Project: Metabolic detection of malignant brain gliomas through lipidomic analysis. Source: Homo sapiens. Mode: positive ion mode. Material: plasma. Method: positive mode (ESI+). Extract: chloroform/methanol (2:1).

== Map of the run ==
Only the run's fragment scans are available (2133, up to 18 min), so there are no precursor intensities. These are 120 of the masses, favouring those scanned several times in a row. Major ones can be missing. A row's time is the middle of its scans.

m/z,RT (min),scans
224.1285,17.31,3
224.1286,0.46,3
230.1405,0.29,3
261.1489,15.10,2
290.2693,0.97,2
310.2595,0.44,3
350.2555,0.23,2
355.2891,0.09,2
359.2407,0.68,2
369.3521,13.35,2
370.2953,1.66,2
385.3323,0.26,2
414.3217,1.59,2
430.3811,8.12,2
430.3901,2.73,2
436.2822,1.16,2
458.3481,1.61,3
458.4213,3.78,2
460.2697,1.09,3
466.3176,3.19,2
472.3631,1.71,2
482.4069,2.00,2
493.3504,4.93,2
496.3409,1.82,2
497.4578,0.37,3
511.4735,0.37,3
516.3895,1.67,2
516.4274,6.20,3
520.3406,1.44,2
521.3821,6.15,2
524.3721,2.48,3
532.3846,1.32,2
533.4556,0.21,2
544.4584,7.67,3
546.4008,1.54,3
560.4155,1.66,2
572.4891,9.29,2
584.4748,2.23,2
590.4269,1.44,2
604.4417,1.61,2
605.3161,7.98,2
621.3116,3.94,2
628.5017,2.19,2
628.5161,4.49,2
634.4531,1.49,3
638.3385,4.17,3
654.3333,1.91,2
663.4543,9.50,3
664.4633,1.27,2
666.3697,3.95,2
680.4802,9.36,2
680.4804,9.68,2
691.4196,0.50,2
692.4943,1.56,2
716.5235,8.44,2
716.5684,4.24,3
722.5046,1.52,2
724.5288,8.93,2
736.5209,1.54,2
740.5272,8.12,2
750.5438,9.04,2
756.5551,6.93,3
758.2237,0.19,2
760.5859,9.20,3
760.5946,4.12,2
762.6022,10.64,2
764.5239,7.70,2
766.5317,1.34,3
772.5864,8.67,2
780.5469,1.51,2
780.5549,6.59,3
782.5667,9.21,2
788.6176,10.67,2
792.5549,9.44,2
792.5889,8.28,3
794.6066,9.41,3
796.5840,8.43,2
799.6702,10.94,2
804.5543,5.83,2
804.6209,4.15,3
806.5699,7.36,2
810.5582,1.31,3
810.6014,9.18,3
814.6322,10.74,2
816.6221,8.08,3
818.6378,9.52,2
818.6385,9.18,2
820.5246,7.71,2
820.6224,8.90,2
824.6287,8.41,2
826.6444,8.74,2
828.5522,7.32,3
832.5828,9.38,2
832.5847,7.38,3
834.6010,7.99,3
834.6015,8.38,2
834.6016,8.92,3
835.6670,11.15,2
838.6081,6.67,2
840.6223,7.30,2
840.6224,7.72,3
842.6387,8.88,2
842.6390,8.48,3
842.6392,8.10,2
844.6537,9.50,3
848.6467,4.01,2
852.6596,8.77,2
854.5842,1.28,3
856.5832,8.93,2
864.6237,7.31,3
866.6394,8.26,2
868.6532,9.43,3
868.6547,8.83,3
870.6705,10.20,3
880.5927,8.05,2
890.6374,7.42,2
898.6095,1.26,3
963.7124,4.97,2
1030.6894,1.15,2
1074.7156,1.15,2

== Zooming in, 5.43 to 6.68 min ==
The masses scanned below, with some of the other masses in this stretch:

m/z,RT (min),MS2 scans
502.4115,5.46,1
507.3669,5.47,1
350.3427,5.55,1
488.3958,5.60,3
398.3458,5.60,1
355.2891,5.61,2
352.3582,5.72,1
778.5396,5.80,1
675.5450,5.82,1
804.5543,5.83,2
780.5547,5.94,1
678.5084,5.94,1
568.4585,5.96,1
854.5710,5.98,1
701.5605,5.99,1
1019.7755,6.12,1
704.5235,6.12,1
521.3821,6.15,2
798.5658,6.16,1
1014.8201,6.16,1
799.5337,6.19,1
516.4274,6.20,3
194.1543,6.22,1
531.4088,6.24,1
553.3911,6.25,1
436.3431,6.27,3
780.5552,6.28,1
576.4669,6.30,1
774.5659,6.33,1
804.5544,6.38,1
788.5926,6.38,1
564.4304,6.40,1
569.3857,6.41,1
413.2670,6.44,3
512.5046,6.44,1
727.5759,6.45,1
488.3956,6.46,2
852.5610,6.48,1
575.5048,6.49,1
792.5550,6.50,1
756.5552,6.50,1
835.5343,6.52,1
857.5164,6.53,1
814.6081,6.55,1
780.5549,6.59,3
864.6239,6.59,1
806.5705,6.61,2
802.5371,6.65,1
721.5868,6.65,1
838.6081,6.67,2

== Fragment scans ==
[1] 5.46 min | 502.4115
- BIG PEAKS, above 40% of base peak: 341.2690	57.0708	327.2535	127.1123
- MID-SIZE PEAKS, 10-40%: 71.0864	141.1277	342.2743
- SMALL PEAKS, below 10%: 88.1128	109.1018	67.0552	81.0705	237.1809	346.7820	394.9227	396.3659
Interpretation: Composition C28H56NO6+; not identified further.
Peak formulas, by exact mass:
  141.1277 C9H17O+
  127.1123 C8H15O+
  109.1018 C8H13+
  81.0705 C6H9+
  71.0864 C5H11+
  67.0552 C5H7+
  57.0708 C4H9+

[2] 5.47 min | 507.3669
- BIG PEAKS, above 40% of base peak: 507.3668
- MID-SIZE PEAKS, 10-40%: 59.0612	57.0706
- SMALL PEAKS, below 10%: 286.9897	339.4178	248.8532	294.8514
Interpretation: Composition C28H52NaO6+; not identified further. A better scan would help confirm this.

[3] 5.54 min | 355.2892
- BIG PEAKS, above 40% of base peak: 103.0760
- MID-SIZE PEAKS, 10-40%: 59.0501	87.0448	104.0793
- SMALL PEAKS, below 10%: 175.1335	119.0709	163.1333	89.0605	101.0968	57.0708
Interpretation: Ion C17H40NO6+, likely [M+NH4]+ of C17H36O6; structure open. The selected precursor is its M+1 isotope peak.

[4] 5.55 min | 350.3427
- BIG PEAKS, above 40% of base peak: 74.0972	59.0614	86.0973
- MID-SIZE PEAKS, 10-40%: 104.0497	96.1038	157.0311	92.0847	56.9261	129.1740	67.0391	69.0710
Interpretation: Composition C23H44NO+; not identified further. A better scan would help confirm this.

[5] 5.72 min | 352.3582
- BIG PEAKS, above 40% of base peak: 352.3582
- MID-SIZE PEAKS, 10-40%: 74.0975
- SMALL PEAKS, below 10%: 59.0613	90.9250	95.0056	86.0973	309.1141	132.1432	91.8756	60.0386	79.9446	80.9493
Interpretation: Tentative composition C23H46NO+.

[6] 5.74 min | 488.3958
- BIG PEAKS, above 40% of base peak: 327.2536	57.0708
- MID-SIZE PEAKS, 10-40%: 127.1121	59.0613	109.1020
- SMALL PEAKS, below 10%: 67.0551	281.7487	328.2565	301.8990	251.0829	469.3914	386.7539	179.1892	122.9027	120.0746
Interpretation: Tentative composition C27H54NO6+.

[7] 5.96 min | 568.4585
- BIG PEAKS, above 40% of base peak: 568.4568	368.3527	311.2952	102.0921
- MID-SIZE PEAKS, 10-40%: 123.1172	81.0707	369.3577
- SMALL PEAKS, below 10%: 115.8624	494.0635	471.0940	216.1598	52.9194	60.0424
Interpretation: Low-mass fragments fit 123.1172 C9H15+, 102.0921 C5H12NO+, 81.0707 C6H9+.

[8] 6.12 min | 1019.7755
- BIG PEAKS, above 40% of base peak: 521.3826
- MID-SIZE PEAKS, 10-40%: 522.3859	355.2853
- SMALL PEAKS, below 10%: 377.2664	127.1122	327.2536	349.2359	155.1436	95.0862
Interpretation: Composition C58H108NaO12+; not identified further. Some main peaks are unassigned, so the spectrum may be mixed.

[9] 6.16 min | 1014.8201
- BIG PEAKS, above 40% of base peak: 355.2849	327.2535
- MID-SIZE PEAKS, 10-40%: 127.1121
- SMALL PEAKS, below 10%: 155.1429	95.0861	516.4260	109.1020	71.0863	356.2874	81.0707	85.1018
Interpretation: Composition C58H112NO12+; not identified further. This ion alone may not settle the call.

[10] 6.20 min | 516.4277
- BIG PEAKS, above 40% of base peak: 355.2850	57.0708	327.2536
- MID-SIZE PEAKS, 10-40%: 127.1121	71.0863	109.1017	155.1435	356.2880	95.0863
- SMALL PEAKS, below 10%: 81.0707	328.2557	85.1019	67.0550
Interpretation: Composition C29H58NO6+; not identified further.

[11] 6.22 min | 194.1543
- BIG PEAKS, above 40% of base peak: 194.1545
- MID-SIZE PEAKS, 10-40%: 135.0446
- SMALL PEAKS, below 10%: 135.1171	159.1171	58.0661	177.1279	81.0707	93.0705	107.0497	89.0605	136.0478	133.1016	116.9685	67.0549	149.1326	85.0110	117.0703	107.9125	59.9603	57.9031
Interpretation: Ion C12H20NO+, likely [M+H]+ of C12H19NO; structure open.

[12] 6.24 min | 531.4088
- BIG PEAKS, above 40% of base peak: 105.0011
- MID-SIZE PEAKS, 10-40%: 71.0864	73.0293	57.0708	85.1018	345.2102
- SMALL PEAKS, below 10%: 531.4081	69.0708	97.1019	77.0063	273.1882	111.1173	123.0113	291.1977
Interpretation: C30H58O5S, [M+H]+: CCCCCCCCCCCCOC(=O)CCSCCC(=O)OCCCCCCC(O)CCCCC or an isomer (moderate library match). The spectrum does not place double bonds or branches.
Peak formulas, by exact mass:
  531.4081 precursor
  345.2102 C18H33O4S+
  291.1977 C18H27O3+
  123.0113 C3H7O3S+
  111.1173 C8H15+
  105.0011 C3H5O2S+
  97.1019 C7H13+
  85.1018 C6H13+
  77.0063 C2H5OS+
  73.0293 C3H5O2+
  71.0864 C5H11+

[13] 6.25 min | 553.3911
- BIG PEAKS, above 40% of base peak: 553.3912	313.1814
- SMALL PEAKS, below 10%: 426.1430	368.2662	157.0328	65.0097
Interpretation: Appears at about the same time as scan 12, and together they fit one molecule, C30H58O5S, as [M+H]+ there and [M+Na]+ here. The ion is then C30H58NaO5S+.

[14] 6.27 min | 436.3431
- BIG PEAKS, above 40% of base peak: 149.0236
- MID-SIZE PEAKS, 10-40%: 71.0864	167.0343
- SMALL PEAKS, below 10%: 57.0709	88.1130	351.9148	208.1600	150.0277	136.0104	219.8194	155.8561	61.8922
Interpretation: Ion C26H46NO4+, likely [M+NH4]+ of C26H42O4; structure open.
Peak formulas, by exact mass:
  167.0343 C8H7O4+
  149.0236 C8H5O3+
  71.0864 C5H11+
  57.0709 C4H9+
Chance of each structure for C26H42O4 [M+NH4]+:
  Dinonyl phthalate, CCCCCCCCCOC(=O)c1ccccc1C(=O)OCCCCCCCCC 11%
  Octyl decyl phthalate, CCCCCCCCCCOC(=O)c1ccccc1C(=O)OCCCCCCCC 5%
  1-O-heptyl 2-O-undecyl benzene-1,2-dicarboxylate, CCCCCCCCCCCOC(=O)c1ccccc1C(=O)OCCCCCCC 4%
  bis(2-ethylheptyl) benzene-1,2-dicarboxylate, CCCCCC(CC)COC(=O)c1ccccc1C(=O)OCC(CC)CCCCC 3%
  something else 77%

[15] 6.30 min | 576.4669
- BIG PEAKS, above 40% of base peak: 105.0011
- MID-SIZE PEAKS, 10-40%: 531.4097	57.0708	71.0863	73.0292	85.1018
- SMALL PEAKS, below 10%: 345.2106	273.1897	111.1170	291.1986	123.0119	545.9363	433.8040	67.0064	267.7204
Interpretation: Ion C32H66NO5S+, likely [M+NH4]+ of C32H62O5S; structure open. Likely class: Carboxylic acids and derivatives.
Peak formulas, by exact mass:
  531.4097 C30H59O5S+ (loss of C2H7N)
  273.1897 C15H29O2S+
  123.0119 C3H7O3S+
  111.1170 C8H15+
  105.0011 C3H5O2S+
  85.1018 C6H13+
  73.0292 C3H5O2+
  71.0863 C5H11+
  57.0708 C4H9+
Chance of each structure for C32H62O5S [M+NH4]+:
  CCCCCCCCCCCCCCOC(=O)CCS(=O)CCC(=O)OCCCCCCCCCCCC (in silico) 20%
  something else 80%

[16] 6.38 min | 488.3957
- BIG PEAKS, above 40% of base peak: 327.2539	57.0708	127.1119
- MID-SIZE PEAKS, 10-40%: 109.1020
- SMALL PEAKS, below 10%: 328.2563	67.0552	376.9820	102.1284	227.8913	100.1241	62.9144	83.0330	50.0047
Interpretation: Tentative composition C27H54NO6+.
Peak formulas, by exact mass:
  327.2539 C19H35O4+
  127.1119 C8H15O+
  109.1020 C8H13+
  67.0552 C5H7+
  57.0708 C4H9+

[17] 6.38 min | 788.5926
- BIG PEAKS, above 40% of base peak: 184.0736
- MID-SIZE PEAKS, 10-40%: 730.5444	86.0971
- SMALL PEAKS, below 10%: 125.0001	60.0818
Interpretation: Tentative composition C42H83N3O8P+.
Peak formulas, by exact mass:
  730.5444 C40H77NO8P+ (loss of C2H6N2)
  125.0001 C2H6O4P+
  86.0971 C5H12N+

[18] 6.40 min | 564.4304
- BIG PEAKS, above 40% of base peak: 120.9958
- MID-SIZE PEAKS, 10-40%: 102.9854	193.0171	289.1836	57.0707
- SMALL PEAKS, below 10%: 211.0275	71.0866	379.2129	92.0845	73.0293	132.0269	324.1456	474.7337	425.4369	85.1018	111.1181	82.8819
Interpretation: Ion C30H62NO6S+, likely [M+NH4]+ of C30H58O6S; structure open.
Peak formulas, by exact mass:
  193.0171 C6H9O5S+
  120.9958 C3H5O3S+
  102.9854 C3H3O2S+
  71.0866 C5H11+
  57.0707 C4H9+
Chance of each structure for C30H58O6S [M+NH4]+:
  Propanoic acid, 3,3'-sulfonylbis-, didodecyl ester, CCCCCCCCCCCCOC(=O)CCS(=O)(=O)CCC(=O)OCCCCCCCCCCCC 46%
  something else 54%

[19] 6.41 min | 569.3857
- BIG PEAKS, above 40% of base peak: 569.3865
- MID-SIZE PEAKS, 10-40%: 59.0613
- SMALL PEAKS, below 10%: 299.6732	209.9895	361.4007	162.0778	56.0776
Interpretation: Elutes with scan 18, and the two masses fit one molecule, C30H58O6S, as [M+NH4]+ there and [M+Na]+ here. So this ion is probably C30H58NaO6S+.

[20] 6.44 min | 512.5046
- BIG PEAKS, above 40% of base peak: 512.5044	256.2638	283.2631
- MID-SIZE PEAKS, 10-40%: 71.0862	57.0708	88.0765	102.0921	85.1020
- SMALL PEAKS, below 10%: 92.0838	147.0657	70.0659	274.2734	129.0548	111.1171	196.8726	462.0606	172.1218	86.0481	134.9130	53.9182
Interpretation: Composition C32H66NO3+; not identified further.

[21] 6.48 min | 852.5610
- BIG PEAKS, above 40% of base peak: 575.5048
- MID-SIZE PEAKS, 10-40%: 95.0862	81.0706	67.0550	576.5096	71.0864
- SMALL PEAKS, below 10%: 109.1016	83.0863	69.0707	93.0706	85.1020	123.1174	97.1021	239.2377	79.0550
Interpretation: phosphatidylinositol; PI 34:2; C43H79O13P; [M+NH4]+.
Peak formulas, by exact mass:
  575.5048 C37H67O4+
  123.1174 C9H15+
  109.1016 C8H13+
  95.0862 C7H11+
  93.0706 C7H9+
  85.1020 C6H13+
  83.0863 C6H11+
  81.0706 C6H9+
  71.0864 C5H11+
  69.0707 C5H9+
  67.0550 C5H7+

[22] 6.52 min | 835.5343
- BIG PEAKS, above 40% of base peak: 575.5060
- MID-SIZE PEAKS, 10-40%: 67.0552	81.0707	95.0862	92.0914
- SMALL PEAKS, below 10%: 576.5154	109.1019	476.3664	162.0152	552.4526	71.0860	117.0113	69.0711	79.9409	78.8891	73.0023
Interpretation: Elutes with scan 21, and together they fit one molecule, C43H79O13P, as [M+NH4]+ there and [M+H]+ here. That would make the ion C43H80O13P+.
Peak formulas, by exact mass:
  575.5060 C37H67O4+
  109.1019 C8H13+
  95.0862 C7H11+
  81.0707 C6H9+
  71.0860 C5H11+
  69.0711 C5H9+
  67.0552 C5H7+

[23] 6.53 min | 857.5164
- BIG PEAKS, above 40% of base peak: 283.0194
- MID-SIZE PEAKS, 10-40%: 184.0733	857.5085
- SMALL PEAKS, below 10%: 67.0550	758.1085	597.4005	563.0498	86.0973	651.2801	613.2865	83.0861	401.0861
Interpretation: Appears at about the same time as scan 21, and the two masses fit one molecule, C43H79O13P, as [M+NH4]+ there and [M+Na]+ here. So this ion is probably C43H79NaO13P+.

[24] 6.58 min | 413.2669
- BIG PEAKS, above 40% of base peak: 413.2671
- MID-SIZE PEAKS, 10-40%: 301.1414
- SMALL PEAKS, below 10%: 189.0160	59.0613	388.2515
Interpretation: Composition C24H38NaO4+; not identified further.

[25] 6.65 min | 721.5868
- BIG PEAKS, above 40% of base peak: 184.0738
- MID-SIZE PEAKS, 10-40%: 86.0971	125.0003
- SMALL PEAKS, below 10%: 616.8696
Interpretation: Ranked ion formulas (unconfirmed): C39H82N2O7P+, score 0.60. The first would be C39H81N2O7P as [M+H]+. Assuming C39H82N2O7P+: assigned product ions: 184.0738 C5H15NO4P+, 125.0003 C2H6O4P+, 86.0971 C5H12N+.

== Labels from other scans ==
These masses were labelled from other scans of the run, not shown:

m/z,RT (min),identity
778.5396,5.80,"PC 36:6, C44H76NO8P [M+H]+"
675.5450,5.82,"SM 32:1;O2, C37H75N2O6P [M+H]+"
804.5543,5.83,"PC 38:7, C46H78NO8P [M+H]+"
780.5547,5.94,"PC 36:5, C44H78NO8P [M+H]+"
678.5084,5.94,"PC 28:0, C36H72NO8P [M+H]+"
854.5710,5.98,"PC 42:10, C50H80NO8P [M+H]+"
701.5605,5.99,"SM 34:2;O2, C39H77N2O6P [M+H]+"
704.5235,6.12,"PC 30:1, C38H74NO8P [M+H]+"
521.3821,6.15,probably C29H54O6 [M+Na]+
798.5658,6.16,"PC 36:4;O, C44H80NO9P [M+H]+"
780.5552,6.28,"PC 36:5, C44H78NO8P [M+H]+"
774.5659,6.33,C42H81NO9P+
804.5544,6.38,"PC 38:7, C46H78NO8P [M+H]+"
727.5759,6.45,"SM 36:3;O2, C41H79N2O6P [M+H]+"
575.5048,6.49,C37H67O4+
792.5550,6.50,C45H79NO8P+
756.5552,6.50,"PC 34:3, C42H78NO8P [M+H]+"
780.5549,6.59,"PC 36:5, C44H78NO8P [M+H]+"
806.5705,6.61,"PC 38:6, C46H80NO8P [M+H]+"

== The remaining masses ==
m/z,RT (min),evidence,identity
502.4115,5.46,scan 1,C28H56NO6+
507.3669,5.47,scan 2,probably C28H52NaO6+
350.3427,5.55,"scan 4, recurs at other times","probably C23H44NO+ (perhaps background, or a peak's tail)"
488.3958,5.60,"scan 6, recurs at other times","tentatively C27H54NO6+ (perhaps background, or a peak's tail)"
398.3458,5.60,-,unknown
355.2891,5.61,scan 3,perhaps an isotope peak of C17H40NO6+
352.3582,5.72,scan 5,tentatively C23H46NO+
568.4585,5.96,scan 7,unknown
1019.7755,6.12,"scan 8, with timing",probably [2M+Na]+ of the molecule that gives 521.3821 (C29H54O6)
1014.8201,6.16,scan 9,probably C58H112NO12+
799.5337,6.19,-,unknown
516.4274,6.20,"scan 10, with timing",probably [M+NH4]+ of the molecule that gives 521.3821 (C29H54O6)
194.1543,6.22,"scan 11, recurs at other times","probably C12H19NO [M+H]+ (perhaps background, or a peak's tail)"
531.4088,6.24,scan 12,"tentatively CCCCCCCCCCCCOC(=O)CCSCCC(=O)OCCCCCCC(O)CCCCC or an isomer, C30H58O5S [M+H]+, usually a lab contaminant"
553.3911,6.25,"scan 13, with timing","probably [M+Na]+ of the molecule that gives 531.4088 (tentatively CCCCCCCCCCCCOC(=O)CCSCCC(=O)OCCCCCCC(O)CCCCC or an isomer), usually a lab contaminant"
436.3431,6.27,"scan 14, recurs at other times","probably C26H42O4 [M+NH4]+ (perhaps background, or a peak's tail)"
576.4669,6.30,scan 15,probably C32H62O5S [M+NH4]+
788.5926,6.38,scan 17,tentatively C42H83N3O8P+
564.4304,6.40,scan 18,probably C30H58O6S [M+NH4]+
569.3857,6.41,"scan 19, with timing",probably [M+Na]+ of the molecule that gives 564.4304 (C30H58O6S)
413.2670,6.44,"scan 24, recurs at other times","probably C24H38NaO4+ (perhaps background, or a peak's tail)"
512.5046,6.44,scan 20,probably C32H66NO3+
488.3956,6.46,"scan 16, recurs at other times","tentatively C27H54NO6+ (perhaps background, or a peak's tail)"
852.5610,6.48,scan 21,"PI 34:2, C43H79O13P [M+NH4]+"
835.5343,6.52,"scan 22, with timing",probably [M+H]+ of the molecule that gives 852.5610 (PI 34:2)
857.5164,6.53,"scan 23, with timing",probably [M+Na]+ of the molecule that gives 852.5610 (PI 34:2)
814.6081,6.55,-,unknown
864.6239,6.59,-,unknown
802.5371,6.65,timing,probably [M+Na]+ of the molecule that gives 780.5549 (PC 36:5)
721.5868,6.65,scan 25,unknown
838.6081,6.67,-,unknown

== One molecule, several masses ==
- At 6.15 min, 3 masses probably come from one molecule, C29H54O6: 521.3821 [M+Na]+, 516.4274 [M+NH4]+ and 1019.7755 [2M+Na]+.
- At 6.24 min, 2 masses probably come from one molecule, tentatively CCCCCCCCCCCCOC(=O)CCSCCC(=O)OCCCCCCC(O)CCCCC or an isomer (C30H58O5S), usually a lab contaminant: 531.4088 [M+H]+ and 553.3911 [M+Na]+.
- At 6.40 min, 2 masses probably come from one molecule, C30H58O6S: 564.4304 [M+NH4]+ and 569.3857 [M+Na]+.
- At 6.48 min, 3 masses probably come from one molecule, PI 34:2 (C43H79O13P): 852.5610 [M+NH4]+, 835.5343 [M+H]+ and 857.5164 [M+Na]+.
- At 6.59 min, 2 masses probably come from one molecule, PC 36:5 (C44H78NO8P): 780.5549 [M+H]+ and 802.5371 [M+Na]+.